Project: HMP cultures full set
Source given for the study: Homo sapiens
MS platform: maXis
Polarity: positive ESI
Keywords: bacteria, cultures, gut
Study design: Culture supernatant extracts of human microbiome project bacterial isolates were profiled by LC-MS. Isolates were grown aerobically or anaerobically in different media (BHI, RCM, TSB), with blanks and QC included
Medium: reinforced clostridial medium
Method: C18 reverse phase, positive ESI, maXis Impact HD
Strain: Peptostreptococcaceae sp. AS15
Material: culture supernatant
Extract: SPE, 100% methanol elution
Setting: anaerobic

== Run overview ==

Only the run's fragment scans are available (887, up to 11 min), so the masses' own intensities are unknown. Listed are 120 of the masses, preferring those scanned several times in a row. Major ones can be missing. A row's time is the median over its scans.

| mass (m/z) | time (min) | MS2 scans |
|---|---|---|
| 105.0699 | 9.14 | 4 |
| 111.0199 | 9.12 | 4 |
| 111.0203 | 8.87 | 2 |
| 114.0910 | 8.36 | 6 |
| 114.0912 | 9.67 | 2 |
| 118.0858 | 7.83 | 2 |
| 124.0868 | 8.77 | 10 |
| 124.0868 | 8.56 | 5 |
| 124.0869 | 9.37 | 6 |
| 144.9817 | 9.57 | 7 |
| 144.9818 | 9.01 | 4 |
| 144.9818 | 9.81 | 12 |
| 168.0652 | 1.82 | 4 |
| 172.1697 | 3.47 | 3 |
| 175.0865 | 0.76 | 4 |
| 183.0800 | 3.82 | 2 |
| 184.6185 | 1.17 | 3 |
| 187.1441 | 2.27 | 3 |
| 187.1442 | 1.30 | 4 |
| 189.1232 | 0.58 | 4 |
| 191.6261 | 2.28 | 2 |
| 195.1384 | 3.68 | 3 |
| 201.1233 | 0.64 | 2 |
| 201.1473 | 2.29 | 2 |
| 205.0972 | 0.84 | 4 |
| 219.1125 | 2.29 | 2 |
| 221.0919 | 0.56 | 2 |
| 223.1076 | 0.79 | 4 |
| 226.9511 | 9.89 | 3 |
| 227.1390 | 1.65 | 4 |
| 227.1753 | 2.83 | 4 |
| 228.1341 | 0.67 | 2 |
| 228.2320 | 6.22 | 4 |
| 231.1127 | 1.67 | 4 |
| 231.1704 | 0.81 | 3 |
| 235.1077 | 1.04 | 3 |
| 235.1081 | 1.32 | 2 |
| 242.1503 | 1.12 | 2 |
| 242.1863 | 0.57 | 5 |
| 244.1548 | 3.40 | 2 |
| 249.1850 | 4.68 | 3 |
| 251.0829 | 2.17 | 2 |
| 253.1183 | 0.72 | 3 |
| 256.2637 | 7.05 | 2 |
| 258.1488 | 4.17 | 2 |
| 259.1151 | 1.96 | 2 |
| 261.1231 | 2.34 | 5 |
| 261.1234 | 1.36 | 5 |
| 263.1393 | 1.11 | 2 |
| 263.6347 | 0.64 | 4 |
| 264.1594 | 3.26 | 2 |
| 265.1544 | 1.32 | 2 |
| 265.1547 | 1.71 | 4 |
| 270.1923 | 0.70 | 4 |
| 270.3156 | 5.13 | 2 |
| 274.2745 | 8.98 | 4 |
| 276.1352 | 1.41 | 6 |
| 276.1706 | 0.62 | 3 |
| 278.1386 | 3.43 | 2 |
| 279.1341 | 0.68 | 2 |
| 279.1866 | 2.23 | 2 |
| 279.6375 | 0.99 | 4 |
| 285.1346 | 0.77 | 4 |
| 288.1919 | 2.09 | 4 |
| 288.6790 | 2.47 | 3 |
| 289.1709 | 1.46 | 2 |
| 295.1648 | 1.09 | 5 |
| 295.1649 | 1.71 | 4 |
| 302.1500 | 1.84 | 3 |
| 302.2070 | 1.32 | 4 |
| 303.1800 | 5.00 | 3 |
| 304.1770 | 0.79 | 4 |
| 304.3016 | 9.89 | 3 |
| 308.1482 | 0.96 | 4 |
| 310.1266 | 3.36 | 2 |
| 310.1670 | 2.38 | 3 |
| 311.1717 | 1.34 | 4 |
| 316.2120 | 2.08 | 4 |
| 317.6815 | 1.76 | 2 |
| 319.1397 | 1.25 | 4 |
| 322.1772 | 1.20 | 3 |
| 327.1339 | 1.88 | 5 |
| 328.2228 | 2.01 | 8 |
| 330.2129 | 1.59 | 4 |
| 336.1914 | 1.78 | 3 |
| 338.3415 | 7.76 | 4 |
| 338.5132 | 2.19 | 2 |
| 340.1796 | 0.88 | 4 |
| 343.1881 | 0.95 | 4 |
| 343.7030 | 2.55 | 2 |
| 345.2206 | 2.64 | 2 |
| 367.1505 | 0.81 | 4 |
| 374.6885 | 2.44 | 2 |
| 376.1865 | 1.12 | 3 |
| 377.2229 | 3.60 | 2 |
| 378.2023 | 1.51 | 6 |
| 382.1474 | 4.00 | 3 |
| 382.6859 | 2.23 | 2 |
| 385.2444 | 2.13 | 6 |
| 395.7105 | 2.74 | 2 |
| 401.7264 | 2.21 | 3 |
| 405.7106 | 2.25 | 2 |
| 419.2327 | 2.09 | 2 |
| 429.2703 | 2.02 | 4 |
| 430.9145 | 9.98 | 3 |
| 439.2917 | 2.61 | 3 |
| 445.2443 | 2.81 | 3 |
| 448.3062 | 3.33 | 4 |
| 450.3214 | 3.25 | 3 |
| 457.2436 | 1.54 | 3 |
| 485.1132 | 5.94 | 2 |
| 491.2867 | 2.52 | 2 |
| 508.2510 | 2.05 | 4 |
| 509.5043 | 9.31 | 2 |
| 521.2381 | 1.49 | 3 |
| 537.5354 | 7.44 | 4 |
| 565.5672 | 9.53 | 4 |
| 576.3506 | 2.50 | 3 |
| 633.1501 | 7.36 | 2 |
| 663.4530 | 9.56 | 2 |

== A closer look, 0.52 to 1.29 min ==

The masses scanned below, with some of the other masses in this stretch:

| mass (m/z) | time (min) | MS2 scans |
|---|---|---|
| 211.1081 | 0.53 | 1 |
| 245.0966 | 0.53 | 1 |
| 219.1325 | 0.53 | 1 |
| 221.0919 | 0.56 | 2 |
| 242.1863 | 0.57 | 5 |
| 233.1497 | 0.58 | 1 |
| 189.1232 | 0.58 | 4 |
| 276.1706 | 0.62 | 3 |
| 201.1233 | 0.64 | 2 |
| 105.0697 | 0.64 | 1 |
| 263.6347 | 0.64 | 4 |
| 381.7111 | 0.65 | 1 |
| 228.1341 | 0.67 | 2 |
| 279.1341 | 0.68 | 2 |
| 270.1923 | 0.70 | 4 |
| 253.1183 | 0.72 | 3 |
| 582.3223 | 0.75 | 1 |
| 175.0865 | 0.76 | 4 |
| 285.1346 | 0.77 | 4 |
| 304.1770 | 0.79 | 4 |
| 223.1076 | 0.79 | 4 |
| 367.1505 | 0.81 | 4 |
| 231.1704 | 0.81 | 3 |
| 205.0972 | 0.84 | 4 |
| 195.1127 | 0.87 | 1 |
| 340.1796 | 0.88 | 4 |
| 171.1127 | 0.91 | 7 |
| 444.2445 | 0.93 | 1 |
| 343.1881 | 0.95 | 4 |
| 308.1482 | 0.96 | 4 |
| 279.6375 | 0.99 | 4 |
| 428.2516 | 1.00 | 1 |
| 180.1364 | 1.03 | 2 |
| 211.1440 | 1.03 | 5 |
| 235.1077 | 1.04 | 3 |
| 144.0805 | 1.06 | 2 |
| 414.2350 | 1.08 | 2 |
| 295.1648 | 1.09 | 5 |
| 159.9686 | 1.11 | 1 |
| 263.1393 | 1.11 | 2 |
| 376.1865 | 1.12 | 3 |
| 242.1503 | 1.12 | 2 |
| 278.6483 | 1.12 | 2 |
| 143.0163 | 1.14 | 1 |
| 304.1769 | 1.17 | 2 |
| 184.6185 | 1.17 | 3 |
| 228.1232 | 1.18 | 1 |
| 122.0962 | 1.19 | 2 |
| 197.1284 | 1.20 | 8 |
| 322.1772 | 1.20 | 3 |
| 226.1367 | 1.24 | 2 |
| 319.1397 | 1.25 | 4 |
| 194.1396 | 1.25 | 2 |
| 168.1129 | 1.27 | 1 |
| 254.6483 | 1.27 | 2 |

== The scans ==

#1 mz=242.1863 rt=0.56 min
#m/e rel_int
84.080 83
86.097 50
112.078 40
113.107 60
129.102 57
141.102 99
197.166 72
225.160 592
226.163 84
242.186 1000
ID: Ion C12H24N3O2+, likely [M+H]+ of C12H23N3O2; structure open.
Peak formulas, by exact mass: m/z 84.080 C5H10N+; m/z 86.097 C5H12N+; m/z 113.107 C6H13N2+; m/z 129.102 C6H13N2O+; m/z 141.102 C7H13N2O+; m/z 225.160 C12H21N2O2+ (loss of NH3); m/z 242.186 C12H24N3O2+ (precursor)
Ranked candidates for C12H23N3O2 [M+H]+: 3-(4-aminobutyl)-6-(2-methylpropyl)piperazine-2,5-dione, CC(C)CC1NC(=O)C(CCCCN)NC1=O (0.40); 3-(4-aminobutyl)-6-[(2S)-butan-2-yl]piperazine-2,5-dione, CCC(C)C1NC(=O)C(CCCCN)NC1=O (in silico) (0.10); none of these (0.50)

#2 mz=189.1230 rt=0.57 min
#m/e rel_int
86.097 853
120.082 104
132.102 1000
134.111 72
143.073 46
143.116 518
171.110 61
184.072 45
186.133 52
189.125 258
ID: C8H16N2O3, seen as [M+H]+. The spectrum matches Gly-Leu, CC(C)CC(NC(=O)CN)C(=O)O (MSI level 2). Regioisomers cannot be ruled out by MS2. Compound class: Organic acids and derivatives / Carboxylic acids and derivatives.
Peak formulas, by exact mass: m/z 86.097 C5H12N+; m/z 132.102 C6H14NO2+ (loss of C2H3NO)

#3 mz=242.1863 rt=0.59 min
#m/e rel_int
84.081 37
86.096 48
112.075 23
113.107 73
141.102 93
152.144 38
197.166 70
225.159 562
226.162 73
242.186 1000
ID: Ion C12H24N3O2+, likely [M+H]+ of C12H23N3O2; structure open.
Peak formulas, by exact mass: m/z 84.081 C5H10N+; m/z 86.096 C5H12N+; m/z 112.075 C6H10NO+; m/z 113.107 C6H13N2+; m/z 141.102 C7H13N2O+; m/z 152.144 C10H18N+ (loss of C2H6N2O2); m/z 225.159 C12H21N2O2+ (loss of NH3); m/z 242.186 C12H24N3O2+ (precursor)
Ranked candidates for C12H23N3O2 [M+H]+: 3-(4-aminobutyl)-6-(2-methylpropyl)piperazine-2,5-dione, CC(C)CC1NC(=O)C(CCCCN)NC1=O (0.40); 3-(4-aminobutyl)-6-[(2S)-butan-2-yl]piperazine-2,5-dione, CCC(C)C1NC(=O)C(CCCCN)NC1=O (in silico) (0.10); none of these (0.50)

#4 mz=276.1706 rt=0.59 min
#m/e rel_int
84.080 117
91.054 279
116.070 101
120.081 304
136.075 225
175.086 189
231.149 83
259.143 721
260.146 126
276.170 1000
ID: The ion is C15H22N3O2+. Class: Carboxylic acids and derivatives.
Peak formulas, by exact mass: m/z 84.080 C5H10N+; m/z 91.054 C7H7+; m/z 116.070 C5H10NO2+; m/z 120.081 C8H10N+; m/z 136.075 C8H10NO+; m/z 175.086 C10H11N2O+; m/z 231.149 C14H19N2O+ (loss of CH3NO); m/z 259.143 C15H19N2O2+ (loss of NH3); m/z 276.170 C15H22N3O2+ (precursor)
Ranked candidates for C15H21N3O2 [M+H]+: 3-(4-aminobutyl)-6-benzylpiperazine-2,5-dione, NCCCCC1NC(=O)C(Cc2ccccc2)NC1=O (0.41); none of these (0.59)

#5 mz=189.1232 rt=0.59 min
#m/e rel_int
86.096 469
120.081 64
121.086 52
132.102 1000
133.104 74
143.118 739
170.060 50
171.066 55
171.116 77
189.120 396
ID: Ion C8H17N2O3+, likely [M+H]+ of C8H16N2O3; structure open. Class: Carboxylic acids and derivatives.
Peak formulas, by exact mass: m/z 86.096 C5H12N+; m/z 121.086 C5H13O3+ (loss of C3H4N2); m/z 132.102 C6H14NO2+ (loss of C2H3NO); m/z 143.118 C7H15N2O+ (loss of CH2O2)
Ranked candidates for C8H16N2O3 [M+H]+: Gly-Ile, CCC(C)C(NC(=O)CN)C(=O)O (0.15); Gly-Leu, CC(C)CC(NC(=O)CN)C(=O)O (0.12); none of these (0.73)

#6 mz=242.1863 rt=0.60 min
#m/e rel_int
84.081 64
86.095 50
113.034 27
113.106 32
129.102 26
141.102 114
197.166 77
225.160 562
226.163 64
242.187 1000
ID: Ion C12H24N3O2+, likely [M+H]+ of C12H23N3O2; structure open.
Peak formulas, by exact mass: m/z 84.081 C5H10N+; m/z 86.095 C5H12N+; m/z 113.034 C4H5N2O2+; m/z 113.106 C6H13N2+; m/z 129.102 C6H13N2O+; m/z 141.102 C7H13N2O+; m/z 225.160 C12H21N2O2+ (loss of NH3); m/z 242.187 C12H24N3O2+ (precursor)
Ranked candidates for C12H23N3O2 [M+H]+: 3-(4-aminobutyl)-6-(2-methylpropyl)piperazine-2,5-dione, CC(C)CC1NC(=O)C(CCCCN)NC1=O (0.40); 3-(4-aminobutyl)-6-[(2S)-butan-2-yl]piperazine-2,5-dione, CCC(C)C1NC(=O)C(CCCCN)NC1=O (in silico) (0.10); none of these (0.50)

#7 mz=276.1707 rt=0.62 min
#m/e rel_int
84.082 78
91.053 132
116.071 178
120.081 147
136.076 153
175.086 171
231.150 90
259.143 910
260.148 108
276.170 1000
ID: The ion is C15H22N3O2+. Class: Carboxylic acids and derivatives.
Peak formulas, by exact mass: m/z 91.053 C7H7+; m/z 116.071 C5H10NO2+; m/z 120.081 C8H10N+; m/z 136.076 C8H10NO+; m/z 175.086 C10H11N2O+; m/z 231.150 C14H19N2O+ (loss of CH3NO); m/z 259.143 C15H19N2O2+ (loss of NH3); m/z 276.170 C15H22N3O2+ (precursor)
Ranked candidates for C15H21N3O2 [M+H]+: 3-(4-aminobutyl)-6-benzylpiperazine-2,5-dione, NCCCCC1NC(=O)C(Cc2ccccc2)NC1=O (0.41); none of these (0.59)

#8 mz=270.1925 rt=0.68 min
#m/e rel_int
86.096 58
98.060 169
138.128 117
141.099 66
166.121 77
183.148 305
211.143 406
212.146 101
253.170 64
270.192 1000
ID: Ion C12H24N5O2+, likely [M+H]+ of C12H23N5O2; structure open. Class: Carboxylic acids and derivatives.
Peak formulas, by exact mass: m/z 86.096 C5H12N+; m/z 98.060 C5H8NO+; m/z 138.128 C9H16N+; m/z 166.121 C10H16NO+; m/z 183.148 C10H19N2O+ (loss of C2H5N3O); m/z 211.143 C11H19N2O2+ (loss of CH5N3); m/z 270.192 C12H24N5O2+ (precursor)
Ranked candidates for C12H23N5O2 [M+H]+: cyclo(L-Leu-Arg), CC(C)CC1NC(=O)C(CCCNC(=N)N)NC1=O (0.49); CCC(C)C1NC(=O)C(CCCNC(=N)N)NC1=O (in silico) (0.08); none of these (0.43)

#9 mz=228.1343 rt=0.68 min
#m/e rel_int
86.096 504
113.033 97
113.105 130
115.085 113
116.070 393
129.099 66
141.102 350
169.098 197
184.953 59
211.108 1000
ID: Ion C10H18N3O3+, likely [M+H]+ of C10H17N3O3; structure open. Class: Carboxylic acids and derivatives.
Peak formulas, by exact mass: m/z 86.096 C5H12N+; m/z 113.033 C4H5N2O2+; m/z 116.070 C5H10NO2+; m/z 141.102 C7H13N2O+ (loss of C3H5NO2); m/z 211.108 C10H15N2O3+ (loss of NH3)
Ranked candidates for C10H17N3O3 [M+H]+: CC(C)CC1NC(=O)C(CC(N)=O)NC1=O (0.30); Cordycedipeptide A, CCC(C)C1NC(=O)C(CC(N)=O)NC1=O (0.12); none of these (0.58)

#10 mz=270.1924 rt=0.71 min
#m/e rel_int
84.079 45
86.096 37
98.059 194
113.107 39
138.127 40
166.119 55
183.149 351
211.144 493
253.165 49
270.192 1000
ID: Ion C12H24N5O2+, likely [M+H]+ of C12H23N5O2; structure open. Class: Carboxylic acids and derivatives.
Peak formulas, by exact mass: m/z 84.079 C5H10N+; m/z 86.096 C5H12N+; m/z 98.059 C5H8NO+; m/z 113.107 C6H13N2+; m/z 138.127 C9H16N+; m/z 183.149 C10H19N2O+ (loss of C2H5N3O); m/z 211.144 C11H19N2O2+ (loss of CH5N3); m/z 253.165 C12H21N4O2+ (loss of NH3); m/z 270.192 C12H24N5O2+ (precursor)
Ranked candidates for C12H23N5O2 [M+H]+: cyclo(L-Leu-Arg), CC(C)CC1NC(=O)C(CCCNC(=N)N)NC1=O (0.44); CCC(C)C1NC(=O)C(CCCNC(=N)N)NC1=O (in silico) (0.07); none of these (0.49)

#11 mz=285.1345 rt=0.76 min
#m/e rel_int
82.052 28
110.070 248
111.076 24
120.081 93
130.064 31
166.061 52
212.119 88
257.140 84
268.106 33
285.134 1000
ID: The ion is C15H17N4O2+. Class: Carboxylic acids and derivatives.
Peak formulas, by exact mass: m/z 110.070 C5H8N3+; m/z 120.081 C8H10N+; m/z 130.064 C9H8N+; m/z 166.061 C7H8N3O2+; m/z 257.140 C14H17N4O+ (loss of CO); m/z 268.106 C15H14N3O2+ (loss of NH3); m/z 285.134 C15H17N4O2+ (precursor)
Ranked candidates: CYCLO(-HIS-PHE), O=C1NC(Cc2cnc[nH]2)C(=O)NC1Cc1ccccc1 as [M+H]+ (0.49); Phe-his, NC(Cc1ccccc1)C(=O)NC(Cc1cnc[nH]1)C(=O)O as [M+H-H2O]+ (0.14); none of these (0.37)

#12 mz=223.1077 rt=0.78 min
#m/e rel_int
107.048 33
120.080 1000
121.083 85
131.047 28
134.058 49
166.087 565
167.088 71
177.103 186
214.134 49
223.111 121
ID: Level 2: Glycyl-L-phenylalanine | C11H14N2O3 | [M+H]+ | c1(CC(NC(=O)CN)C(=O)O)ccccc1. (Organic acids and derivatives / Carboxylic acids and derivatives).
Peak formulas, by exact mass: m/z 120.080 C8H10N+ phenylalanine immonium; m/z 166.087 C9H12NO2+ (piece *NC(Cc1ccccc1)C(=O)O); m/z 177.103 C10H13N2O+ (loss of CH2O2)

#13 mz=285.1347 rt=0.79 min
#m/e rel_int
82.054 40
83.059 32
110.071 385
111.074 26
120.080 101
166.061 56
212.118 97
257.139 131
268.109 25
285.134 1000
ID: The ion is C15H17N4O2+. Class: Carboxylic acids and derivatives.
Peak formulas, by exact mass: m/z 83.059 C4H7N2+; m/z 110.071 C5H8N3+; m/z 120.080 C8H10N+; m/z 166.061 C7H8N3O2+; m/z 212.118 C13H14N3+ (loss of C2H3NO2); m/z 257.139 C14H17N4O+ (loss of CO); m/z 268.109 C15H14N3O2+ (loss of NH3); m/z 285.134 C15H17N4O2+ (precursor)
Ranked candidates: CYCLO(-HIS-PHE), O=C1NC(Cc2cnc[nH]2)C(=O)NC1Cc1ccccc1 as [M+H]+ (0.49); Phe-his, NC(Cc1ccccc1)C(=O)NC(Cc1cnc[nH]1)C(=O)O as [M+H-H2O]+ (0.14); none of these (0.37)

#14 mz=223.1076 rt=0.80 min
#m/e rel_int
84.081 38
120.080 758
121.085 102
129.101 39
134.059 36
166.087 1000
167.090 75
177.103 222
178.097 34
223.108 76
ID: Formula C11H14N2O3, ion [M+H]+. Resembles Glycyl-L-phenylalanine (NCC(=O)NC(Cc1ccccc1)C(=O)O) but not peak for peak; possibly an isomer. (Organic acids and derivatives > Carboxylic acids and derivatives).
Peak formulas, by exact mass: m/z 120.080 C8H10N+; m/z 166.087 C9H12NO2+ (loss of C2H3NO); m/z 177.103 C10H13N2O+ (loss of CH2O2); m/z 223.108 C11H15N2O3+ (precursor)

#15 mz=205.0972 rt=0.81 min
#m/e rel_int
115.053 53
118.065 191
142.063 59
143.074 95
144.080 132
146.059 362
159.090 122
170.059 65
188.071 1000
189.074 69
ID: Neutral formula C11H12N2O2 ([M+H]+); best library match Tryptophan, SMILES c1ccc2c(CC(N)C(=O)O)c[nH]c2c1. Belongs to Organoheterocyclic compounds > Indoles and derivatives.
Peak formulas, by exact mass: m/z 115.053 C9H7+ (loss of C2H6N2O2); m/z 118.065 C8H8N+ (piece *c1c[nH]c2ccccc12); m/z 144.080 C10H10N+ (loss of CH3NO2); m/z 146.059 C9H8NO+ (loss of C2H5NO); m/z 159.090 C10H11N2+ tryptophan immonium; m/z 170.059 C11H8NO+ (loss of H2O + NH3); m/z 188.071 C11H10NO2+ (loss of NH3)

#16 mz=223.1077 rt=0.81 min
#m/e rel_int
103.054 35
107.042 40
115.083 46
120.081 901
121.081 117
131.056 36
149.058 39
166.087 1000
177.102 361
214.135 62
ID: Level 3: C11H14N2O3 | [M+H]+ | Glycyl-L-phenylalanine or isomer | c1ccccc1CC(NC(=O)CN)C(=O)O. Belongs to Carboxylic acids and derivatives.
Peak formulas, by exact mass: m/z 103.054 C8H7+; m/z 120.081 C8H10N+; m/z 149.058 C9H9O2+ (loss of C2H6N2O); m/z 166.087 C9H12NO2+ (loss of C2H3NO); m/z 177.102 C10H13N2O+ (loss of CH2O2)

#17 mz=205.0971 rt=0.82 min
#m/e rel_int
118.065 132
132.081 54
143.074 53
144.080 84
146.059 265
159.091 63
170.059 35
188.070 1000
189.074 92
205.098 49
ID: Level 2: Tryptophan | C11H12N2O2 | [M+H]+ | NC(Cc1c[nH]c2ccccc12)C(=O)O The spectrum does not separate it from O=C(O)CNCc1c[nH]c2ccccc12. (Indoles and derivatives).
Peak formulas, by exact mass: m/z 118.065 C8H8N+ (loss of C3H5NO2); m/z 132.081 C9H10N+ (loss of C2H3NO2); m/z 144.080 C10H10N+ (loss of CH3NO2); m/z 146.059 C9H8NO+ (loss of C2H5NO); m/z 159.091 C10H11N2+ (loss of CH2O2); m/z 170.059 C11H8NO+ (loss of H2O + NH3); m/z 188.070 C11H10NO2+ (loss of NH3); m/z 205.098 C11H13N2O2+ (precursor)

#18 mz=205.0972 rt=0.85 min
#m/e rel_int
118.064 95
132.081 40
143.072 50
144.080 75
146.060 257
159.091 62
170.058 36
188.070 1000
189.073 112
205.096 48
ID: [M+H]+, C11H12N2O2, NC(Cc1c[nH]c2ccccc12)C(=O)O, Tryptophan [level 2] The spectrum does not separate it from O=C(O)CNCc1c[nH]c2ccccc12. Belongs to Organoheterocyclic compounds / Indoles and derivatives.
Peak formulas, by exact mass: m/z 118.064 C8H8N+ (loss of C3H5NO2); m/z 132.081 C9H10N+ (loss of C2H3NO2); m/z 144.080 C10H10N+ (loss of CH3NO2); m/z 146.060 C9H8NO+ (loss of C2H5NO); m/z 159.091 C10H11N2+ (loss of CH2O2); m/z 170.058 C11H8NO+ (loss of H2O + NH3); m/z 188.070 C11H10NO2+ (loss of NH3); m/z 205.096 C11H13N2O2+ (precursor)

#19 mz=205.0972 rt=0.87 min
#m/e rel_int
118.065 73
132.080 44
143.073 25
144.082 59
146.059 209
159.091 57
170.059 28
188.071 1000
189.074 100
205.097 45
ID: Putatively Tryptophan (C11H12N2O2, [M+H]+): c1ccc2c(CC(N)C(=O)O)c[nH]c2c1 Could also be O=C(O)CNCc1c[nH]c2ccccc12. (Organoheterocyclic compounds > Indoles and derivatives).
Peak formulas, by exact mass: m/z 118.065 C8H8N+ (loss of C3H5NO2); m/z 132.080 C9H10N+ (loss of C2H3NO2); m/z 146.059 C9H8NO+ (loss of C2H5NO); m/z 159.091 C10H11N2+ (loss of CH2O2); m/z 170.059 C11H8NO+ (loss of H2O + NH3); m/z 188.071 C11H10NO2+ (loss of NH3); m/z 205.097 C11H13N2O2+ (precursor)

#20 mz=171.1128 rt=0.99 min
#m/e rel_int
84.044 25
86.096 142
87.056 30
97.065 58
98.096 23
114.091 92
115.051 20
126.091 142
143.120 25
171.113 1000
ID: Ion C8H15N2O2+, likely [M+H]+ of C8H14N2O2; structure open. Class: Carboxylic acids and derivatives.
Peak formulas, by exact mass: m/z 84.044 C4H6NO+ (loss of C4H9NO); m/z 86.096 C5H12N+ (loss of C3H3NO2); m/z 87.056 C3H7N2O+ (loss of C5H8O); m/z 97.065 C6H9O+ (loss of C2H6N2O); m/z 98.096 C6H12N+ (loss of C2H3NO2); m/z 114.091 C6H12NO+ (loss of C2H3NO); m/z 115.051 C4H7N2O2+ (loss of C4H8); m/z 126.091 C7H12NO+ (loss of CH3NO); m/z 171.113 C8H15N2O2+ (precursor)
Ranked candidates for C8H14N2O2 [M+H]+: 3-(2-methylpropyl)piperazine-2,5-dione, CC(C)CC1NC(=O)CNC1=O (0.19); CCC(C)C1NC(=O)CNC1=O (0.15); none of these (0.66)

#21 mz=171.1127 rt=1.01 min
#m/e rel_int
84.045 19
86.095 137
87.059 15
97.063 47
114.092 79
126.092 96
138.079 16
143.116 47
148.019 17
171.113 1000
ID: Ion C8H15N2O2+, likely [M+H]+ of C8H14N2O2; structure open. Class: Carboxylic acids and derivatives.
Peak formulas, by exact mass: m/z 84.045 C4H6NO+ (loss of C4H9NO); m/z 86.095 C5H12N+ (loss of C3H3NO2); m/z 97.063 C6H9O+ (loss of C2H6N2O); m/z 114.092 C6H12NO+ (loss of C2H3NO); m/z 126.092 C7H12NO+ (loss of CH3NO); m/z 138.079 C7H10N2O+•; m/z 143.116 C7H15N2O+ (loss of CO); m/z 171.113 C8H15N2O2+ (precursor)
Ranked candidates for C8H14N2O2 [M+H]+: 3-(2-methylpropyl)piperazine-2,5-dione, CC(C)CC1NC(=O)CNC1=O (0.18); CCC(C)C1NC(=O)CNC1=O (0.15); none of these (0.67)

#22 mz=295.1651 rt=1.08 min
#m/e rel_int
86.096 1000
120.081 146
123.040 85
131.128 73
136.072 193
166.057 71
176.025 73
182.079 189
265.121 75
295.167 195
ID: Tentatively Ile-Tyr, CCC(C)C(N)C(=O)NC(Cc1ccc(O)cc1)C(=O)O or a related isomer (C15H22N2O4, [M+H]+). Class: Carboxylic acids and derivatives.
Peak formulas, by exact mass: m/z 86.096 C5H12N+; m/z 120.081 C8H10N+; m/z 123.040 C2H7N2O4+; m/z 295.167 C15H23N2O4+ (precursor)
Ranked candidates for C15H22N2O4 [M+H]+: Ile-Tyr, CCC(C)C(N)C(=O)NC(Cc1ccc(O)cc1)C(=O)O (0.34); H-Leu-Tyr-OH, CC(C)CC(N)C(=O)NC(Cc1ccc(O)cc1)C(=O)O (0.18); none of these (0.48)

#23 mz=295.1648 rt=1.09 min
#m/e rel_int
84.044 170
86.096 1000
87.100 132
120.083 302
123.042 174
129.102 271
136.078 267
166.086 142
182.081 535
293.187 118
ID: Tentatively H-Leu-Tyr-OH, CC(C)CC(N)C(=O)NC(Cc1ccc(O)cc1)C(=O)O or a related isomer (C15H22N2O4, [M+H]+). Class: Carboxylic acids and derivatives.
Peak formulas, by exact mass: m/z 84.044 C4H6NO+; m/z 86.096 C5H12N+; m/z 129.102 C6H13N2O+; m/z 166.086 C9H12NO2+; m/z 182.081 C9H12NO3+
Ranked candidates for C15H22N2O4 [M+H]+: H-Leu-Tyr-OH, CC(C)CC(N)C(=O)NC(Cc1ccc(O)cc1)C(=O)O (0.21); Ile-Tyr, CCC(C)C(N)C(=O)NC(Cc1ccc(O)cc1)C(=O)O (0.06); none of these (0.73)

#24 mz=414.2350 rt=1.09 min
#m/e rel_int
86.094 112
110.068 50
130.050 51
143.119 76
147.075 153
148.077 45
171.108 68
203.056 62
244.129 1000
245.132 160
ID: Ion C18H32N5O6+, likely [M+H]+ of C18H31N5O6; structure open. Class: Polypeptides. A better scan would help confirm this.
Peak formulas, by exact mass: m/z 130.050 C5H8NO3+; m/z 147.075 C5H11N2O3+; m/z 244.129 C10H18N3O4+
Ranked candidates for C18H31N5O6 [M+H]+: CCC(C)C(NC(=O)CN)C(=O)N1CCCC1C(=O)NC(CCC(N)=O)C(=O)O (in silico) (0.10); CC(C)CC(NC(=O)CN)C(=O)N1CCCC1C(=O)NC(CCC(N)=O)C(=O)O (in silico) (0.05); none of these (0.85)

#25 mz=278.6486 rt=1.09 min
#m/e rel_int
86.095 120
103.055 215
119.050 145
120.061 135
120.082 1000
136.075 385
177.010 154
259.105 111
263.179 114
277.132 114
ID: Unknown.

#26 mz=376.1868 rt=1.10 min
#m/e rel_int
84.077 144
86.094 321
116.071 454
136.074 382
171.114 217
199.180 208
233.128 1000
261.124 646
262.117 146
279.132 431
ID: Tentative composition C19H26N3O5+.
Peak formulas, by exact mass: m/z 116.071 C5H10NO2+; m/z 233.128 C13H17N2O2+; m/z 261.124 C14H17N2O3+; m/z 262.117 C13H16N3O3+; m/z 279.132 C14H19N2O4+ (loss of C5H7NO)
Ranked candidates for C19H25N3O5 [M+H]+: Pro-Tyr-Pro, O=C(NC(Cc1ccc(O)cc1)C(=O)N1CCCC1C(=O)O)C1CCCN1 (0.25); O=C(NC(Cc1ccccc1O)C(=O)N1CCCC1C(=O)O)C1CCCN1 (in silico) (0.04); O=C(NC(Cc1cccc(O)c1)C(=O)N1CCCC1C(=O)O)C1CCCN1 (in silico) (0.04); none of these (0.67)

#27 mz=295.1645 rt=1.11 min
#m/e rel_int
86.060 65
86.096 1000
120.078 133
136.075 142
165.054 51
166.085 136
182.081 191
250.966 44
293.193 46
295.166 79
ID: Tentatively H-Leu-Tyr-OH, CC(C)CC(N)C(=O)NC(Cc1ccc(O)cc1)C(=O)O or a related isomer (C15H22N2O4, [M+H]+). Class: Carboxylic acids and derivatives.
Peak formulas, by exact mass: m/z 86.060 C4H8NO+; m/z 86.096 C5H12N+; m/z 136.075 C8H10NO+; m/z 165.054 C9H9O3+; m/z 166.085 C9H12NO2+; m/z 182.081 C9H12NO3+; m/z 295.166 C15H23N2O4+ (precursor)

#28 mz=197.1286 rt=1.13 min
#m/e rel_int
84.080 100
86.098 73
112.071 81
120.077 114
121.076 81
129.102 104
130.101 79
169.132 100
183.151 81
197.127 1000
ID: Tentative composition C10H17N2O2+.

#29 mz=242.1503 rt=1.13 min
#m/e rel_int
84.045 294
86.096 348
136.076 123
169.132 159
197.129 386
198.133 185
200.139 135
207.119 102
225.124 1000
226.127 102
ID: Tentative composition C11H20N3O3+.
Peak formulas, by exact mass: m/z 84.045 C4H6NO+; m/z 86.096 C5H12N+; m/z 136.076 C8H10NO+; m/z 169.132 C9H17N2O+ (loss of C2H3NO2); m/z 197.129 C10H17N2O2+ (loss of CH3NO); m/z 200.139 C9H18N3O2+ (loss of C2H2O); m/z 225.124 C11H17N2O3+ (loss of NH3)
Ranked candidates for C11H19N3O3 [M+H]+: CC(C)CC1NC(=O)C(CCC(N)=O)NC1=O (0.18); CC(C)CC(C(N)=O)N1C(=O)CCC1C(N)=O (0.06); none of these (0.76)

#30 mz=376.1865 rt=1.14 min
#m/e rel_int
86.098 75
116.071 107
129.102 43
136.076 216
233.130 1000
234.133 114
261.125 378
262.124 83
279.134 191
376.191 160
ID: Likely Pro-Tyr-Pro, O=C(NC(Cc1ccc(O)cc1)C(=O)N1CCCC1C(=O)O)C1CCCN1 or a close isomer (C19H25N3O5, [M+H]+).
Peak formulas, by exact mass: m/z 116.071 C5H10NO2+; m/z 129.102 C6H13N2O+; m/z 136.076 C8H10NO+; m/z 233.130 C13H17N2O2+; m/z 261.125 C17H15N3+•; m/z 279.134 C14H19N2O4+ (loss of C5H7NO)

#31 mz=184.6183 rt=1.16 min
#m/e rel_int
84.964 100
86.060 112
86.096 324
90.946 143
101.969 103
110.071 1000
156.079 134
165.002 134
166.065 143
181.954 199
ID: No confident match or formula.

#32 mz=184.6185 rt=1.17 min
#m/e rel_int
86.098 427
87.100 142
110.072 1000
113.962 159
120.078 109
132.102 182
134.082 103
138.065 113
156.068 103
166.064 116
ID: Not annotated.

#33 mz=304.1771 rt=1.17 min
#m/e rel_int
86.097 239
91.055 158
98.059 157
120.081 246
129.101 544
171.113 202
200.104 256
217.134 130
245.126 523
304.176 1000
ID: Tentatively N=C(N)NCCCC1NC(=O)C(Cc2ccccc2)NC1=O or a related isomer (C15H21N5O2, [M+H]+). Class: Carboxylic acids and derivatives. A better scan would help confirm this.
Peak formulas, by exact mass: m/z 86.097 C5H12N+; m/z 98.059 C5H8NO+; m/z 120.081 C8H10N+; m/z 129.101 C6H13N2O+; m/z 171.113 C8H15N2O2+; m/z 200.104 C11H12N4+•; m/z 217.134 C13H17N2O+ (loss of C2H5N3O); m/z 245.126 C12H15N5O+•; m/z 304.176 C15H22N5O2+ (precursor)

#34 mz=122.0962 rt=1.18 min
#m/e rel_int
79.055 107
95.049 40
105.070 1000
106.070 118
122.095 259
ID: The ion is C8H12N+. Class: Benzene and substituted derivatives.
Peak formulas, by exact mass: m/z 79.055 C6H7+ (loss of C2H5N); m/z 105.070 C8H9+ (loss of NH3); m/z 122.095 C8H12N+ (precursor)

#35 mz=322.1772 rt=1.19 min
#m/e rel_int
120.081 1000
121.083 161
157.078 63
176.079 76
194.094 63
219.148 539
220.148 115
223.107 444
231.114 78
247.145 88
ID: Likely Val-Phe-Gly, CC(C)C(N)C(=O)NC(Cc1ccccc1)C(=O)NCC(=O)O or a close isomer (C16H23N3O4, [M+H]+). Class: Polypeptides.
Peak formulas, by exact mass: m/z 120.081 C8H10N+; m/z 219.148 C13H19N2O+; m/z 223.107 C11H15N2O3+ (loss of C5H9NO); m/z 247.145 C14H19N2O2+ (loss of C2H5NO2)

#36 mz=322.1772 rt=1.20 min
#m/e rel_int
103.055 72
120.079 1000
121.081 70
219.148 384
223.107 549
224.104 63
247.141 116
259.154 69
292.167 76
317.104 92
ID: Ion C16H24N3O4+, likely [M+H]+ of C16H23N3O4; structure open. A better scan would help confirm this.
Peak formulas, by exact mass: m/z 103.055 C8H7+; m/z 120.079 C8H10N+; m/z 219.148 C13H19N2O+; m/z 223.107 C11H15N2O3+ (loss of C5H9NO)
Ranked candidates for C16H23N3O4 [M+H]+: Val-Phe-Gly, CC(C)C(N)C(=O)NC(Cc1ccccc1)C(=O)NCC(=O)O (0.38); Val-Gly-Phe, CC(C)C(N)C(=O)NCC(=O)NC(Cc1ccccc1)C(=O)O (0.04); none of these (0.58)

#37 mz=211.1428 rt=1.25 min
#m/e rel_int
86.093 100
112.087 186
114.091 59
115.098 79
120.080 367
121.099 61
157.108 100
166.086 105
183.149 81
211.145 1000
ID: Tentatively Cyclo(proline-leucine), CC(C)CC1NC(=O)C2CCCN2C1=O or a related isomer (C11H18N2O2, [M+H]+). A better scan would help confirm this.
Peak formulas, by exact mass: m/z 120.080 C8H10N+ (loss of C3H9NO2); m/z 166.086 C9H12NO2+ (loss of C2H7N); m/z 183.149 C10H19N2O+ (loss of CO); m/z 211.145 C11H19N2O2+ (precursor)

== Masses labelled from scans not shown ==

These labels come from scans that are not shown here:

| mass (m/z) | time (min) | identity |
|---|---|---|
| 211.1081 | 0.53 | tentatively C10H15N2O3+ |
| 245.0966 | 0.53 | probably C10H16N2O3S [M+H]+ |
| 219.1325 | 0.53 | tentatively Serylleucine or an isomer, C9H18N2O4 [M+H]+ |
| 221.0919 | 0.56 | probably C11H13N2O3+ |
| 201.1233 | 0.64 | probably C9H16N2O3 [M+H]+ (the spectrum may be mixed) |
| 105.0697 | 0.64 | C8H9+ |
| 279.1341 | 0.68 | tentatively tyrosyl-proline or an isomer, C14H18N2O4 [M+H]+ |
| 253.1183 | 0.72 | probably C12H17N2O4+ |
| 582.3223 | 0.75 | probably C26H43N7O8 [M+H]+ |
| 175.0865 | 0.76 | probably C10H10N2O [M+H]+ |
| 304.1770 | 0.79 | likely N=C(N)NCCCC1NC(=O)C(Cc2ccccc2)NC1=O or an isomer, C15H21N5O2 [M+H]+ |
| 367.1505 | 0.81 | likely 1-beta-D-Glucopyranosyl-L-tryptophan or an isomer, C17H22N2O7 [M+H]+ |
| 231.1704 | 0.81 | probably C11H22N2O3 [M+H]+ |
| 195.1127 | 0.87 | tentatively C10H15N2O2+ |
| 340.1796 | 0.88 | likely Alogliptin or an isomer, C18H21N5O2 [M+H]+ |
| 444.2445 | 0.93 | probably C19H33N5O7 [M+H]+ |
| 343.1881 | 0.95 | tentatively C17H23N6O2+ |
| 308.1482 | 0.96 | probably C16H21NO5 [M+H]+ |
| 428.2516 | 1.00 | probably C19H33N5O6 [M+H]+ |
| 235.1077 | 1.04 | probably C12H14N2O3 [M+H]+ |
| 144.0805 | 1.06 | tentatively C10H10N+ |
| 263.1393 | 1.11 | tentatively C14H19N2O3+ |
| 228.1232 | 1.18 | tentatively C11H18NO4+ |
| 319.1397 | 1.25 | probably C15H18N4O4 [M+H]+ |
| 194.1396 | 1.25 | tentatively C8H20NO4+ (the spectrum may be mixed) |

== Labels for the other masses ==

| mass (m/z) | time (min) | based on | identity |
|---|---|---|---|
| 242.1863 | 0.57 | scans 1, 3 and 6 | probably C12H23N3O2 [M+H]+ |
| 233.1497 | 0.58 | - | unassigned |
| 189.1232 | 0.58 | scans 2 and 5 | putatively Gly-Leu or an isomer, C8H16N2O3 [M+H]+ |
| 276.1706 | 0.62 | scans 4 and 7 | C15H22N3O2+ |
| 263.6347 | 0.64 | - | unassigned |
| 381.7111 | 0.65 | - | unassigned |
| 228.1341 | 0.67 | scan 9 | probably C10H17N3O3 [M+H]+ |
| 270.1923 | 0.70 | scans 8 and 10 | probably C12H23N5O2 [M+H]+ |
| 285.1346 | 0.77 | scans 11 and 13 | C15H17N4O2+ |
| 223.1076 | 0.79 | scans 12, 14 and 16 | putatively Glycyl-L-phenylalanine, C11H14N2O3 [M+H]+ |
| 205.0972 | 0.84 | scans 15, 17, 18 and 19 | putatively Tryptophan, C11H12N2O2 [M+H]+ |
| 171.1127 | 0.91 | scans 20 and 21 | probably C8H14N2O2 [M+H]+ |
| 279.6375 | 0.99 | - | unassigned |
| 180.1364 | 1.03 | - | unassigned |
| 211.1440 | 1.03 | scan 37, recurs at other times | tentatively Cyclo(proline-leucine) or an isomer, C11H18N2O2 [M+H]+ (perhaps background, or a peak's tail) |
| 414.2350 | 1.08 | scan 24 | probably C18H31N5O6 [M+H]+ |
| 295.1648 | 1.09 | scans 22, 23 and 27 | tentatively Ile-Tyr or an isomer, C15H22N2O4 [M+H]+ |
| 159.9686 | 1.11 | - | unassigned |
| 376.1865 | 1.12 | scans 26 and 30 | likely Pro-Tyr-Pro or an isomer, C19H25N3O5 [M+H]+ |
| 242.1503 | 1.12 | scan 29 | tentatively C11H20N3O3+ |
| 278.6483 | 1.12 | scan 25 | unassigned |
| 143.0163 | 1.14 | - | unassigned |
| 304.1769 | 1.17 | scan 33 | tentatively N=C(N)NCCCC1NC(=O)C(Cc2ccccc2)NC1=O or an isomer, C15H21N5O2 [M+H]+ |
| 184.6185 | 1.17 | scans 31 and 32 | unassigned |
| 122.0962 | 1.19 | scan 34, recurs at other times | C8H12N+ (perhaps background, or a peak's tail) |
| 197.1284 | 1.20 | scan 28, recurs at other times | tentatively C10H17N2O2+ (perhaps background, or a peak's tail) |
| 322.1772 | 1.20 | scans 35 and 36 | likely Val-Phe-Gly or an isomer, C16H23N3O4 [M+H]+ |
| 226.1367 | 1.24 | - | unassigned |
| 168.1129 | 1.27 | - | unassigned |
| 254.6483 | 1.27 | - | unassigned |